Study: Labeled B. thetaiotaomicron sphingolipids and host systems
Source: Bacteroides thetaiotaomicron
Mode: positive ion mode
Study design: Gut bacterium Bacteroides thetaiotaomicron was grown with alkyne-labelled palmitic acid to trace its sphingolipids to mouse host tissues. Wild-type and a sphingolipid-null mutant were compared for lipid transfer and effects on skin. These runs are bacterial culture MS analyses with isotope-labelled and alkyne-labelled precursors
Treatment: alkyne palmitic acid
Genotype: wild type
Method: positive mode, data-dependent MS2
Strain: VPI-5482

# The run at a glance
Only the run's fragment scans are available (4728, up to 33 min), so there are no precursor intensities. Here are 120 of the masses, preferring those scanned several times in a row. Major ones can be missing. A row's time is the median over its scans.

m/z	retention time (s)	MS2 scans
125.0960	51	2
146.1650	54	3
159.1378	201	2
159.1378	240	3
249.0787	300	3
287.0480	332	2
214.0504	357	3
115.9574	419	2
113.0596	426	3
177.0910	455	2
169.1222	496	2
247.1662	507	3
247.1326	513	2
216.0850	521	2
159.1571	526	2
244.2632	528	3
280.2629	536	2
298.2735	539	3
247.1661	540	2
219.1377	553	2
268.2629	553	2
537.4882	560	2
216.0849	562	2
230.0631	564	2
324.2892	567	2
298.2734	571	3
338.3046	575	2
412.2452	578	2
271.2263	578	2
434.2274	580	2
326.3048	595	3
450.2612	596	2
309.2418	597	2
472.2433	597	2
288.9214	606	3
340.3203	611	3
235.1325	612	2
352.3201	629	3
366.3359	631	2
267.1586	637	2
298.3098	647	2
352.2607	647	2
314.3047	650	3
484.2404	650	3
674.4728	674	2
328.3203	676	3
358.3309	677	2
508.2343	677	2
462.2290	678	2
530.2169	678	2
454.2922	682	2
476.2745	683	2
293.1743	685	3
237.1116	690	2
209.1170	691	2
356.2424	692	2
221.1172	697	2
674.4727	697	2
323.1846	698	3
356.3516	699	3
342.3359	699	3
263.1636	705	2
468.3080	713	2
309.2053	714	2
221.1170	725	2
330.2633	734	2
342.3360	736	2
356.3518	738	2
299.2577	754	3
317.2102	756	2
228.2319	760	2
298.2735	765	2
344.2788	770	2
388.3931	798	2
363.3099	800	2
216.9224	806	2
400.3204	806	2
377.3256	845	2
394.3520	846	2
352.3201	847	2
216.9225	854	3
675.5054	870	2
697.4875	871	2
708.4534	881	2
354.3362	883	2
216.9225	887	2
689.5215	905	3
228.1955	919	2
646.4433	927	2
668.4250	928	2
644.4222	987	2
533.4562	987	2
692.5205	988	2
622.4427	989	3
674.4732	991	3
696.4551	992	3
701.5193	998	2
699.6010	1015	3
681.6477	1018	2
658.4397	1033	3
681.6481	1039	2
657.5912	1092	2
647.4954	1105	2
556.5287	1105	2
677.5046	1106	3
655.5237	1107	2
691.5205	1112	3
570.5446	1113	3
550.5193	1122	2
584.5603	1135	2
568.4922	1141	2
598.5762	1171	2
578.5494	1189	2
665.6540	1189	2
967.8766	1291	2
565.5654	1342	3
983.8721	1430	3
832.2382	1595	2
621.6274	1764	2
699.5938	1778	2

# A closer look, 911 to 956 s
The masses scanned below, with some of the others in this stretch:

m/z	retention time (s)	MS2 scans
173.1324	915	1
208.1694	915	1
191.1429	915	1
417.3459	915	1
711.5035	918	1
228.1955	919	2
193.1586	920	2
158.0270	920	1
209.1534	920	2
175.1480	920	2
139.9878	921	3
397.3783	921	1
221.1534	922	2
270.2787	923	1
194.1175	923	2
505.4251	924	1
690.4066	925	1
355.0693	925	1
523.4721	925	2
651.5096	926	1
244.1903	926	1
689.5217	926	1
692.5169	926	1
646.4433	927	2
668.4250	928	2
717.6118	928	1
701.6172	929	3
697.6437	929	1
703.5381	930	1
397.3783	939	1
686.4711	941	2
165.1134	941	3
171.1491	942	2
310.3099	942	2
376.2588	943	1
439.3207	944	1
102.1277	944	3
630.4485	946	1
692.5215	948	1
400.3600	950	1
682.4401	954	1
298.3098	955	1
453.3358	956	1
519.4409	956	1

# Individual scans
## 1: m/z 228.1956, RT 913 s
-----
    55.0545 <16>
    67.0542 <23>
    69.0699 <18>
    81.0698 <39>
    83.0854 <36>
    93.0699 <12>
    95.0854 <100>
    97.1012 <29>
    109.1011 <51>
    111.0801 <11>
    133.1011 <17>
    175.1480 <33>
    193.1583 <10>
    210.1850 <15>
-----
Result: Ion formula C13H26NO2+; adduct and structure open.
Peak formulas, by exact mass: 210.1850 C13H24NO+ (H2O lost) | 193.1583 C13H21O+ (H2O + NH3 lost) | 175.1480 C13H19+ (2 H2O + NH3 lost) | 133.1011 C10H13+ | 111.0801 C7H11O+ | 109.1011 C8H13+ | 97.1012 C7H13+ | 95.0854 C7H11+ | 93.0699 C7H9+ | 83.0854 C6H11+ | 81.0698 C6H9+ | 69.0699 C5H9+ | 67.0542 C5H7+ | 55.0545 C4H7+

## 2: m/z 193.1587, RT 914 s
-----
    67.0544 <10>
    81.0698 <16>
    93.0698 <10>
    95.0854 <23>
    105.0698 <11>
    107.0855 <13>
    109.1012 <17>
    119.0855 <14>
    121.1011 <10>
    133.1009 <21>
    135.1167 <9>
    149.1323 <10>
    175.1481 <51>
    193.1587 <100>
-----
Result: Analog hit: 12-Hydroxy lauric acid | O=C(O)CCCCCCCCCCCO | [M+H-2H2O]+ | delta +12.0000 | +C. Ion formula C13H21O+.
Peak formulas, by exact mass: 193.1587 precursor | 175.1481 C13H19+ (H2O lost) | 149.1323 C11H17+ (C2H4O lost) | 135.1167 C10H15+ (C3H6O lost) | 133.1009 C10H13+ (C3H8O lost) | 121.1011 C9H13+ (C4H8O lost) | 119.0855 C9H11+ (C4H10O lost) | 109.1012 C8H13+ (C5H8O lost) | 107.0855 C8H11+ (C5H10O lost) | 105.0698 C8H9+ (C5H12O lost) | 95.0854 C7H11+ (C6H10O lost) | 93.0698 C7H9+ | 81.0698 C6H9+ | 67.0544 C5H7+

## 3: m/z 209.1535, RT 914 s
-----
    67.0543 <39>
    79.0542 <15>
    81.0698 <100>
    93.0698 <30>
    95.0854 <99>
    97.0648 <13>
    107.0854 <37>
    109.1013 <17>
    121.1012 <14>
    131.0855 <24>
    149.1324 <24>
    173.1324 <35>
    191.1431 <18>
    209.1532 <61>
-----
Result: Ion formula C13H21O2+; adduct and structure open.
Peak formulas, by exact mass: 209.1532 precursor | 191.1431 C13H19O+ (H2O lost) | 173.1324 C13H17+ (2 H2O lost) | 149.1324 C11H17+ (C2H4O2 lost) | 131.0855 C10H11+ | 121.1012 C9H13+ (C4H8O2 lost) | 109.1013 C8H13+ | 107.0854 C8H11+ | 97.0648 C6H9O+ | 95.0854 C7H11+ | 93.0698 C7H9+ | 81.0698 C6H9+ | 79.0542 C6H7+ | 67.0543 C5H7+

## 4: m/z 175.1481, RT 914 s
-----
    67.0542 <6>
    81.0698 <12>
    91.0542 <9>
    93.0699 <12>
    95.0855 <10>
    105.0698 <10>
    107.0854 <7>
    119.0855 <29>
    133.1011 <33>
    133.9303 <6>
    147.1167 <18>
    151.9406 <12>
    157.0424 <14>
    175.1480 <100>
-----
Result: Ion formula C13H19+; adduct and structure open.
Peak formulas, by exact mass: 175.1480 precursor | 147.1167 C11H15+ (C2H4 lost) | 133.1011 C10H13+ (C3H6 lost) | 119.0855 C9H11+ (C4H8 lost) | 107.0854 C8H11+ (C5H8 lost) | 105.0698 C8H9+ (C5H10 lost) | 95.0855 C7H11+ (C6H8 lost) | 93.0699 C7H9+ (C6H10 lost) | 91.0542 C7H7+ (C6H12 lost) | 81.0698 C6H9+ (C7H10 lost) | 67.0542 C5H7+

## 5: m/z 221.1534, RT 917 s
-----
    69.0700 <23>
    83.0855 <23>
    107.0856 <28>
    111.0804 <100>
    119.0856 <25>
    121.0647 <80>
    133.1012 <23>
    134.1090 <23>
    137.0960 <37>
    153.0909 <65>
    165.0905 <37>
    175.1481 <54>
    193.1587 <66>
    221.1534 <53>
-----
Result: Ion formula C14H21O2+; adduct and structure open.
Peak formulas, by exact mass: 221.1534 precursor | 193.1587 C13H21O+ (CO lost) | 175.1481 C13H19+ (CH2O2 lost) | 165.0905 C10H13O2+ (C4H8 lost) | 153.0909 C9H13O2+ (C5H8 lost) | 137.0960 C9H13O+ (C5H8O lost) | 134.1090 C10H14+• | 133.1012 C10H13+ (C4H8O2 lost) | 121.0647 C8H9O+ | 119.0856 C9H11+ | 111.0804 C7H11O+ | 107.0856 C8H11+ | 83.0855 C6H11+ | 69.0700 C5H9+

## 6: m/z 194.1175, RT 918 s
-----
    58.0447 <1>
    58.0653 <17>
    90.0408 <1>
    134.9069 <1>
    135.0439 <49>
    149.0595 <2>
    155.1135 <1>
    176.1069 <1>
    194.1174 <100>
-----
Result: Best ion formula, uncertain: C11H16NO2+. Class: Benzene and substituted derivatives.
Candidates, with the chance of each: 1,3-Benzodioxolylbutanamine, CCC(N)Cc1ccc2c(c1)OCO2 as [M+H]+: 32% | (3-carboxyphenyl)methyl-trimethylazanium, C[N+](C)(C)Cc1cccc(C(=O)O)c1 as [M]+: 6% | something else: 62%
Peak formulas, by exact mass: 194.1174 precursor | 135.0439 C8H7O2+ (C3H9N lost) | 58.0653 C3H8N+

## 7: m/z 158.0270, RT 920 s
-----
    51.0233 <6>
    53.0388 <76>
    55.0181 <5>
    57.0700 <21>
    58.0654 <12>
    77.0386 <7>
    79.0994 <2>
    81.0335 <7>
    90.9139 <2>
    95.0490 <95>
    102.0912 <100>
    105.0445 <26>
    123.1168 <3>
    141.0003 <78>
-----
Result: Likely Benzenesulfonamide, NS(=O)(=O)c1ccccc1 (C6H7NO2S, [M+H]+). Class: Benzene and substituted derivatives.
Candidates for C6H7NO2S [M+H]+, with the chance of each: Benzenesulfonamide, NS(=O)(=O)c1ccccc1: 76% | something else: 24%
Peak formulas, by exact mass: 141.0003 C6H5O2S+ (NH3 lost) | 95.0490 C6H7O+ (HNOS lost) | 81.0335 C5H5O+ (CH3NOS lost) | 77.0386 C6H5+ phenyl | 58.0654 C3H8N+ (C3O2S lost) | 55.0181 C3H3O+ | 53.0388 C4H5+ | 51.0233 C4H3+

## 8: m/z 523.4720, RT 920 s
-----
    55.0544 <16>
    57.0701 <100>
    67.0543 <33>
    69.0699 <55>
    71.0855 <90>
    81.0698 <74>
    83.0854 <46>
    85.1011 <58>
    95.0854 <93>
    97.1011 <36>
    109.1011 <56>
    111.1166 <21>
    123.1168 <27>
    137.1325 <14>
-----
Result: Ion formula C33H63O4+; adduct and structure open. Class: Glycerolipids.
Peak formulas, by exact mass: 137.1325 C10H17+ | 123.1168 C9H15+ | 111.1166 C8H15+ | 109.1011 C8H13+ | 97.1011 C7H13+ | 95.0854 C7H11+ | 85.1011 C6H13+ | 83.0854 C6H11+ | 81.0698 C6H9+ | 71.0855 C5H11+ | 69.0699 C5H9+ | 67.0543 C5H7+ | 57.0701 C4H9+ | 55.0544 C4H7+

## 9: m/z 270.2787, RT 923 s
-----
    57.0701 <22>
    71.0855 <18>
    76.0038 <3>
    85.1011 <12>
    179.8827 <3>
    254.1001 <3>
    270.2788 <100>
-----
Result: Ion formula C17H36NO+; adduct and structure open.
Peak formulas, by exact mass: 270.2788 precursor | 85.1011 C6H13+ | 71.0855 C5H11+ | 57.0701 C4H9+

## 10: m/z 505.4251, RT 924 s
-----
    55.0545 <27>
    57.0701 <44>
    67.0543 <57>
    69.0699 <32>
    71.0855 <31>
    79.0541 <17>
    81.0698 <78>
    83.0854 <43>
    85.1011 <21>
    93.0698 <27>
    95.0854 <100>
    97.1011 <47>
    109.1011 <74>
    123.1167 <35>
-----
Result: Ion formula C32H57O4+; adduct and structure open.
Peak formulas, by exact mass: 123.1167 C9H15+ | 109.1011 C8H13+ | 97.1011 C7H13+ | 95.0854 C7H11+ | 93.0698 C7H9+ | 85.1011 C6H13+ | 83.0854 C6H11+ | 81.0698 C6H9+ | 79.0541 C6H7+ | 71.0855 C5H11+ | 69.0699 C5H9+ | 67.0543 C5H7+ | 57.0701 C4H9+ | 55.0545 C4H7+

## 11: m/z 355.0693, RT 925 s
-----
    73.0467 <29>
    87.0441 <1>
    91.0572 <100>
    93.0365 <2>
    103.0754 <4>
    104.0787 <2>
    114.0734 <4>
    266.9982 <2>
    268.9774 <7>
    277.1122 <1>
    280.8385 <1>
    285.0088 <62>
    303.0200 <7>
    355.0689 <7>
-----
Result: Reads as siloxane background ion. May be an in-source fragment.

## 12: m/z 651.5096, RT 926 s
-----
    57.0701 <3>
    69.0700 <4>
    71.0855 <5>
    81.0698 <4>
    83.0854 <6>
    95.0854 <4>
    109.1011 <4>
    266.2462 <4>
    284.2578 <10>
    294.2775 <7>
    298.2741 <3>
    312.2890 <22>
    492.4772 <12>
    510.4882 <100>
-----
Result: C34H72N2O7P+; most likely C34H71N2O7P as [M+H]+. No structure assigned. Class: Organic phosphoric acids and derivatives.
Peak formulas, by exact mass: 510.4882 C32H64NO3+ | 492.4772 C32H62NO2+ | 312.2890 C19H38NO2+ | 284.2578 C17H34NO2+ | 95.0854 C7H11+ | 83.0854 C6H11+ | 71.0855 C5H11+ | 69.0700 C5H9+

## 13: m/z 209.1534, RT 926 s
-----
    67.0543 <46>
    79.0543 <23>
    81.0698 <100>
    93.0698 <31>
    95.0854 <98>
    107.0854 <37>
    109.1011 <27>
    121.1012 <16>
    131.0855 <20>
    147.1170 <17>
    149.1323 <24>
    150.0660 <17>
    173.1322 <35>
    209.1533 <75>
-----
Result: Ion formula C13H21O2+; adduct and structure open.
Peak formulas, by exact mass: 209.1533 precursor | 173.1322 C13H17+ (2 H2O lost) | 149.1323 C11H17+ (C2H4O2 lost) | 147.1170 C11H15+ (C2H6O2 lost) | 131.0855 C10H11+ | 121.1012 C9H13+ (C4H8O2 lost) | 109.1011 C8H13+ | 107.0854 C8H11+ | 95.0854 C7H11+ | 93.0698 C7H9+ | 81.0698 C6H9+ | 79.0543 C6H7+ | 67.0543 C5H7+

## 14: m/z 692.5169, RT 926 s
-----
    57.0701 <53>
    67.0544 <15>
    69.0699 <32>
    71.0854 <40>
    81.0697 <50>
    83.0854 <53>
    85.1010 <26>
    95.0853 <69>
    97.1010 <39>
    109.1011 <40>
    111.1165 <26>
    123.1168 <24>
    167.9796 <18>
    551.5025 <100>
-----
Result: Fragments with one fitting formula: 123.1168 C9H15+, 111.1165 C8H15+, 109.1011 C8H13+, 97.1010 C7H13+, 95.0853 C7H11+, 85.1010 C6H13+, 83.0854 C6H11+, 81.0697 C6H9+, 71.0854 C5H11+, 69.0699 C5H9+, 67.0544 C5H7+, 57.0701 C4H9+. No formula scored well. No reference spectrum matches.

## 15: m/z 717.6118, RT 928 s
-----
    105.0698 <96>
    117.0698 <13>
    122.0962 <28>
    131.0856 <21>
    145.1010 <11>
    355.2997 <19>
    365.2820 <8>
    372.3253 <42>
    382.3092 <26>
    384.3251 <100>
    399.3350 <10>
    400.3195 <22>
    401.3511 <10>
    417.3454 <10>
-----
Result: Fragments with one fitting formula: 145.1010 C11H13+, 131.0856 C10H11+, 122.0962 C8H12N+, 117.0698 C9H9+, 105.0698 C8H9+. Tentative formulas, best first: C44H81N2O5+ 0.10. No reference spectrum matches.

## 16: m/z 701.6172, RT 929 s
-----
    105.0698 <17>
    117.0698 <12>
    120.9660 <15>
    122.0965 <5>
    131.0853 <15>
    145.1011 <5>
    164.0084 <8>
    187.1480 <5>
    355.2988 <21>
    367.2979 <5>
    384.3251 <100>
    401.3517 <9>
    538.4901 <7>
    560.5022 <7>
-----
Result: Best ion formula, uncertain: C44H81N2O4+.
Candidates for C44H80N2O4 [M+H]+, with the chance of each: CCCCCCC(O)CCCCCCCCCCC(=O)NCc1cccc(CNC(=O)CCCCCCCCCCC(O)CCCCCC)c1: 51% | something else: 49%
Peak formulas, by exact mass: 560.5022 C36H66NO3+ | 401.3517 C26H45N2O+ | 384.3251 C26H42NO+ | 355.2988 C25H39O+ | 187.1480 C14H19+ | 145.1011 C11H13+ | 131.0853 C10H11+ | 122.0965 C8H12N+ | 117.0698 C9H9+ | 105.0698 C8H9+

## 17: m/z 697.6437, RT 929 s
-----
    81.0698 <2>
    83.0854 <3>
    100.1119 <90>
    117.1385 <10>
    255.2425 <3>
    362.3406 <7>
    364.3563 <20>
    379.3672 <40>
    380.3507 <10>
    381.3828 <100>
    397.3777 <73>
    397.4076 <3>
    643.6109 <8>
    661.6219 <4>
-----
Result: C42H85N2O5+; most likely C42H84N2O5 as [M+H]+. No structure assigned. Class: Fatty Acyls.
Candidates for C42H84N2O5 [M+H]+, with the chance of each: CCCCCCC(O)CCCCCCCCCCC(=O)NCCCCCCNC(=O)CCCCCCCCCCC(O)CCCCCCO (in silico): 16% | something else: 84%
Peak formulas, by exact mass: 661.6219 C42H81N2O3+ (2 H2O lost) | 397.3777 C24H49N2O2+ | 381.3828 C24H49N2O+ | 380.3507 C24H46NO2+ | 379.3672 C24H47N2O+ | 364.3563 C24H46NO+ | 362.3406 C24H44NO+ | 117.1385 C6H17N2+ | 100.1119 C6H14N+

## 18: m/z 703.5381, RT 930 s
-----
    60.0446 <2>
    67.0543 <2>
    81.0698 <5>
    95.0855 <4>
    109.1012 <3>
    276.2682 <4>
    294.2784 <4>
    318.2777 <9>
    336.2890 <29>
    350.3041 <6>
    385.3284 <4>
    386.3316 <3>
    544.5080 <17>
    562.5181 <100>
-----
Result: C38H76N2O7P+; most likely C38H75N2O7P as [M+H]+. No structure assigned.
Peak formulas, by exact mass: 562.5181 C36H68NO3+ | 544.5080 C36H66NO2+ | 350.3041 C22H40NO2+ | 336.2890 C21H38NO2+ | 294.2784 C19H36NO+ | 81.0698 C6H9+

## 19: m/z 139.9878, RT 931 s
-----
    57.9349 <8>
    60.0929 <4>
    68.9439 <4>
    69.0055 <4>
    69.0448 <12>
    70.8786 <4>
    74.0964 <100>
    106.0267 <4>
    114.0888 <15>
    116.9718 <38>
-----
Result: No formula scored well. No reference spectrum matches.

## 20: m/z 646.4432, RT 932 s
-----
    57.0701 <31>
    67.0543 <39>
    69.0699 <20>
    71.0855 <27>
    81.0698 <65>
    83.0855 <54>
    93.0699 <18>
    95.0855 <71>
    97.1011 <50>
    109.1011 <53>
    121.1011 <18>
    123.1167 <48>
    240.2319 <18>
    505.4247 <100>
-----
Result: [M+H]+ of PE 29:2, C34H64NO8P (rule-based lipid annotation). Only the total of carbons and double bonds is known.
Peak formulas, by exact mass: 505.4247 C32H57O4+ | 240.2319 C15H30NO+ | 123.1167 C9H15+ | 121.1011 C9H13+ | 109.1011 C8H13+ | 97.1011 C7H13+ | 95.0855 C7H11+ | 93.0699 C7H9+ | 83.0855 C6H11+ | 81.0698 C6H9+ | 71.0855 C5H11+ | 69.0699 C5H9+ | 67.0543 C5H7+ | 57.0701 C4H9+

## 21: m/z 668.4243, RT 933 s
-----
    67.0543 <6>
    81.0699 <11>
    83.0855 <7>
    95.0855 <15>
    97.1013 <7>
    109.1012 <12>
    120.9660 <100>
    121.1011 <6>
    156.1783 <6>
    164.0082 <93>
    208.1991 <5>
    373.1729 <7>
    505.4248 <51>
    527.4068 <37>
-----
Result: Appears at about the same time as scan 20, and together they fit one molecule, C34H64NO8P, as [M+H]+ there and [M+Na]+ here. The ion is then C34H64NNaO8P+.
Peak formulas, by exact mass: 505.4248 C32H57O4+ | 164.0082 C2H8NNaO4P+ | 121.1011 C9H13+ | 109.1012 C8H13+ | 97.1013 C7H13+ | 95.0855 C7H11+ | 83.0855 C6H11+ | 81.0699 C6H9+ | 67.0543 C5H7+

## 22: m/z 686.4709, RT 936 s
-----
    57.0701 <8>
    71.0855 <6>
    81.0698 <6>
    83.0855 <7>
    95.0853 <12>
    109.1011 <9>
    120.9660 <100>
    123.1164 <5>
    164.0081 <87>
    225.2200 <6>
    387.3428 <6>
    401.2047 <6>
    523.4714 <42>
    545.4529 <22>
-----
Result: Ion formula C35H70NNaO8P+; adduct and structure open. Class: Glycerophospholipids.
Peak formulas, by exact mass: 545.4529 C33H62NaO4+ | 523.4714 C33H63O4+ | 401.2047 C18H35NaO6P+ | 225.2200 C15H29O+ | 164.0081 C2H8NNaO4P+ | 123.1164 C9H15+ | 109.1011 C8H13+ | 95.0853 C7H11+ | 83.0855 C6H11+ | 81.0698 C6H9+ | 71.0855 C5H11+ | 57.0701 C4H9+

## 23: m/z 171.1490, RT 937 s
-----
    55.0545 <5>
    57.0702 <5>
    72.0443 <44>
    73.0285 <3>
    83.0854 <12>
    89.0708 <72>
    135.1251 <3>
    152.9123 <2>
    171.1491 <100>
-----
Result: C9H19N2O+; most likely C9H18N2O as [M+H]+. No structure assigned.
Candidates for C9H18N2O [M+H]+, with the chance of each: 3-Cyclohexyl-1,1-dimethylurea, CN(C)C(=O)NC1CCCCC1: 16% | something else: 84%
Peak formulas, by exact mass: 171.1491 precursor | 89.0708 C3H9N2O+ (C6H10 lost) | 83.0854 C6H11+ (C3H8N2O lost) | 72.0443 C3H6NO+ (C6H13N lost) | 57.0702 C4H9+ | 55.0545 C4H7+

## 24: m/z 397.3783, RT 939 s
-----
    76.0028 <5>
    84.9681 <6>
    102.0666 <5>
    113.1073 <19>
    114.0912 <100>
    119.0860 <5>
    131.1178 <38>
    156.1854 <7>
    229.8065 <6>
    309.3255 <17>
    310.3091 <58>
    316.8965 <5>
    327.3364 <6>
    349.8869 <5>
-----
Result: C24H49N2O2+; most likely C24H48N2O2 as [M+H]+. No structure assigned. Class: Fatty Acyls.
Peak formulas, by exact mass: 327.3364 C20H43N2O+ (C4H6O lost) | 310.3091 C20H40NO+ (C4H9NO lost) | 309.3255 C20H41N2+ (C4H8O2 lost) | 131.1178 C6H15N2O+ | 119.0860 C9H11+ | 114.0912 C6H12NO+ | 113.1073 C6H13N2+

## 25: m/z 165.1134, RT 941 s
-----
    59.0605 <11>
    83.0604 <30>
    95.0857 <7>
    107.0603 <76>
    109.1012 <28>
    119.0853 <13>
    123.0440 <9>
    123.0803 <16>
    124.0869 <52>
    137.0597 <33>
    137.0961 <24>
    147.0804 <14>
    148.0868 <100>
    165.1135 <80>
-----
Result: Ion formula C8H13N4+; adduct and structure open.
Peak formulas, by exact mass: 165.1135 precursor | 148.0868 C8H10N3+ (NH3 lost) | 124.0869 C6H10N3+ (C2H3N lost) | 107.0603 C6H7N2+ (C2H6N2 lost) | 83.0604 C4H7N2+ (C4H6N2 lost) | 59.0605 C2H7N2+

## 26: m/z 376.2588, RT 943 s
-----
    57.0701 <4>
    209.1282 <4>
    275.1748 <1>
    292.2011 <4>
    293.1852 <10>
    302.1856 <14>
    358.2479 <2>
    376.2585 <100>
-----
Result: Likely CC(C)(C)C(=O)Nc1cc(NC(=O)C(C)(C)C)cc(NC(=O)C(C)(C)C)c1 (C21H33N3O3, [M+H]+). Class: Benzene and substituted derivatives.
Candidates for C21H33N3O3 [M+H]+, with the chance of each: CC(C)(C)C(=O)Nc1cc(NC(=O)C(C)(C)C)cc(NC(=O)C(C)(C)C)c1: 76% | something else: 24%
Peak formulas, by exact mass: 376.2585 precursor | 358.2479 C21H32N3O2+ (H2O lost) | 302.1856 C17H24N3O2+ (C4H10O lost) | 293.1852 C16H25N2O3+ (C5H9N lost) | 292.2011 C16H26N3O2+ (C5H8O lost) | 275.1748 C16H23N2O2+ | 209.1282 C11H17N2O2+ | 57.0701 C4H9+

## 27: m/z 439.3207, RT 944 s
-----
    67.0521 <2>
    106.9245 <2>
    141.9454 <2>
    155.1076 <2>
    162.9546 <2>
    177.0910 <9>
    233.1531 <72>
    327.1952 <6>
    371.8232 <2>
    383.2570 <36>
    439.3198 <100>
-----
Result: C29H43O3+; most likely C29H42O3 as [M+H]+. No structure assigned.
Peak formulas, by exact mass: 439.3198 precursor | 383.2570 C25H35O3+ (C4H8 lost) | 327.1952 C21H27O3+ | 233.1531 C15H21O2+ | 177.0910 C11H13O2+

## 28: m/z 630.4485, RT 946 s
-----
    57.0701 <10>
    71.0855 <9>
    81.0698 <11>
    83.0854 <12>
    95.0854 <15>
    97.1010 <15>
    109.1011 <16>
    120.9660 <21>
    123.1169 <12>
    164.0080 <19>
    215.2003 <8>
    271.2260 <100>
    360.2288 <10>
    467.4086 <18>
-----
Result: Probably PE 29:1, C34H66NO8P, as [M+H-H2O]+.
Peak formulas, by exact mass: 467.4086 C29H55O4+ | 360.2288 C18H35NO4P+ | 271.2260 C16H31O3+ | 215.2003 C13H27O2+ | 123.1169 C9H15+ | 109.1011 C8H13+ | 97.1010 C7H13+ | 95.0854 C7H11+ | 83.0854 C6H11+ | 81.0698 C6H9+ | 71.0855 C5H11+ | 57.0701 C4H9+

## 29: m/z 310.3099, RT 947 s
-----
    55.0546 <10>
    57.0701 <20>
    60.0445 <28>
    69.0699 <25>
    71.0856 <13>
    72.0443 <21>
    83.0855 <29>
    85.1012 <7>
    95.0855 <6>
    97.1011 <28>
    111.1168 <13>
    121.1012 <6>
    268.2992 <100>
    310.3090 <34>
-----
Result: Level 3: related to the [M+H-H2O]+ ion of N-(10-hydroxy-10-methylundecyl)acetamide, CC(=O)NCCCCCCCCCC(C)(C)O, with +C6H12 (+84.0939 Da). That gives C20H40NO+. Treat the relationship as a lead only.
Peak formulas, by exact mass: 310.3090 precursor | 268.2992 C18H38N+ (C2H2O lost) | 111.1168 C8H15+ | 97.1011 C7H13+ | 85.1012 C6H13+ | 83.0855 C6H11+ | 72.0443 C3H6NO+ | 71.0856 C5H11+ | 69.0699 C5H9+ | 60.0445 C2H6NO+ | 57.0701 C4H9+ | 55.0546 C4H7+

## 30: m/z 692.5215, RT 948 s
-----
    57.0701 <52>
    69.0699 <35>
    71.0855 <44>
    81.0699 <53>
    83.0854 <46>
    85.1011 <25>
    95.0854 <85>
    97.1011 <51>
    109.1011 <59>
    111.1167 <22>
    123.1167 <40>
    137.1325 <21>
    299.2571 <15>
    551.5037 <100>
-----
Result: Fragments are those of a phosphatidylethanolamine. Mass fits PE 32:0, C37H74NO8P, as [M+H]+. Sum composition; the individual chains are not resolved.
Peak formulas, by exact mass: 551.5037 C35H67O4+ | 299.2571 C18H35O3+ | 137.1325 C10H17+ | 123.1167 C9H15+ | 111.1167 C8H15+ | 109.1011 C8H13+ | 97.1011 C7H13+ | 95.0854 C7H11+ | 85.1011 C6H13+ | 83.0854 C6H11+ | 81.0699 C6H9+ | 71.0855 C5H11+ | 69.0699 C5H9+ | 57.0701 C4H9+

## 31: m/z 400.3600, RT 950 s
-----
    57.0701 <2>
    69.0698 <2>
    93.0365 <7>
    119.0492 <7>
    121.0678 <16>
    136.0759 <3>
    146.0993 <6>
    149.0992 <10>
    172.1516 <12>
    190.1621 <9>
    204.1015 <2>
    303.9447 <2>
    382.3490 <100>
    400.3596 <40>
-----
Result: Precursor loses H2O to 382.3490. Tentative formulas, best first: C24H50NOS+ 0.21. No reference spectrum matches.

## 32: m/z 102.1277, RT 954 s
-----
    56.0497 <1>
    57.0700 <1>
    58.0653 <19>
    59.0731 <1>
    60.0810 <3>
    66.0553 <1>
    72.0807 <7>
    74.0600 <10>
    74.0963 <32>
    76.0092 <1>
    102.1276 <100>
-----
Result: C6H16N+; most likely C6H15N as [M+H]+. No structure assigned. Class: Organonitrogen compounds.
Candidates for C6H15N [M+H]+, with the chance of each: Triethylamine, CCN(CC)CC: 44% | something else: 56%
Peak formulas, by exact mass: 102.1276 precursor | 74.0963 C4H12N+ (C2H4 lost) | 72.0807 C4H10N+ (C2H6 lost) | 60.0810 C3H10N+ (C3H6 lost) | 58.0653 C3H8N+ (C3H8 lost)

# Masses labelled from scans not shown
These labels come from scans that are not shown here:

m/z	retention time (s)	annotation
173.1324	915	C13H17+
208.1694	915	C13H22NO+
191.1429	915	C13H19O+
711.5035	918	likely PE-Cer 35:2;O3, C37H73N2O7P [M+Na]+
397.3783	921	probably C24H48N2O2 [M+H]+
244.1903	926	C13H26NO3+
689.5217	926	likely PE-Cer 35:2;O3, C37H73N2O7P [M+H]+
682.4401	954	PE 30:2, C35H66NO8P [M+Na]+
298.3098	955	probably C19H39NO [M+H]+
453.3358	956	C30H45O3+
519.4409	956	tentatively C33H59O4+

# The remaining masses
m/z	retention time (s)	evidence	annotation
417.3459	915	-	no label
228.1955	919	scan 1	C13H26NO2+
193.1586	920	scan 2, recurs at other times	C13H21O+ (perhaps background, or a peak's tail)
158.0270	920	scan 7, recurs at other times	likely Benzenesulfonamide, C6H7NO2S [M+H]+ (perhaps background, or a peak's tail)
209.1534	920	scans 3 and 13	C13H21O2+
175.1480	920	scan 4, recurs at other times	C13H19+ (perhaps background, or a peak's tail)
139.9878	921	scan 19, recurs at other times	no label (perhaps background, or a peak's tail)
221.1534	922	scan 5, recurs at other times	C14H21O2+ (perhaps background, or a peak's tail)
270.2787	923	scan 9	C17H36NO+
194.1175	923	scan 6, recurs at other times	tentatively C11H16NO2+ (perhaps background, or a peak's tail)
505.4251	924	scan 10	C32H57O4+
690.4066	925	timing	probably [M+2Na-H]+ of the molecule that gives 646.4433 (PE 29:2)
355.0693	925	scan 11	probably a siloxane background ion
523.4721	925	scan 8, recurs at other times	C33H63O4+ (perhaps background, or a peak's tail)
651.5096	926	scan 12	probably C34H71N2O7P [M+H]+
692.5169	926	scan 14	no label
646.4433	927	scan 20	PE 29:2, C34H64NO8P [M+H]+
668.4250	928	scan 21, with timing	probably [M+Na]+ of the molecule that gives 646.4433 (PE 29:2)
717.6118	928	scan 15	no label
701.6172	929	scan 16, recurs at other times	tentatively C44H81N2O4+ (perhaps background, or a peak's tail)
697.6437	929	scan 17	probably C42H84N2O5 [M+H]+
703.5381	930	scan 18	probably C38H75N2O7P [M+H]+
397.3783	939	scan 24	probably C24H48N2O2 [M+H]+
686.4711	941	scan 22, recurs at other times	C35H70NNaO8P+ (perhaps background, or a peak's tail)
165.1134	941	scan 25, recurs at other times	C8H13N4+ (perhaps background, or a peak's tail)
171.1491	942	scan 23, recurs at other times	probably C9H18N2O [M+H]+ (perhaps background, or a peak's tail)
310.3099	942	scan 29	C20H40NO+
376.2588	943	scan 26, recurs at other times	likely CC(C)(C)C(=O)Nc1cc(NC(=O)C(C)(C)C)cc(NC(=O)C(C)(C)C)c1, C21H33N3O3 [M+H]+, usually a lab contaminant (perhaps background, or a peak's tail)
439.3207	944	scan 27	probably C29H42O3 [M+H]+
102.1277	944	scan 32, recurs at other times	probably C6H15N [M+H]+ (perhaps background, or a peak's tail)
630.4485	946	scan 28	likely PE 29:1, C34H66NO8P [M+H-H2O]+
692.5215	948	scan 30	PE 32:0, C37H74NO8P [M+H]+
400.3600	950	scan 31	no label

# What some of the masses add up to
- At 927 s, 3 masses probably come from one molecule, PE 29:2 (C34H64NO8P): 646.4433 [M+H]+, 668.4250 [M+Na]+ and 690.4066 [M+2Na-H]+.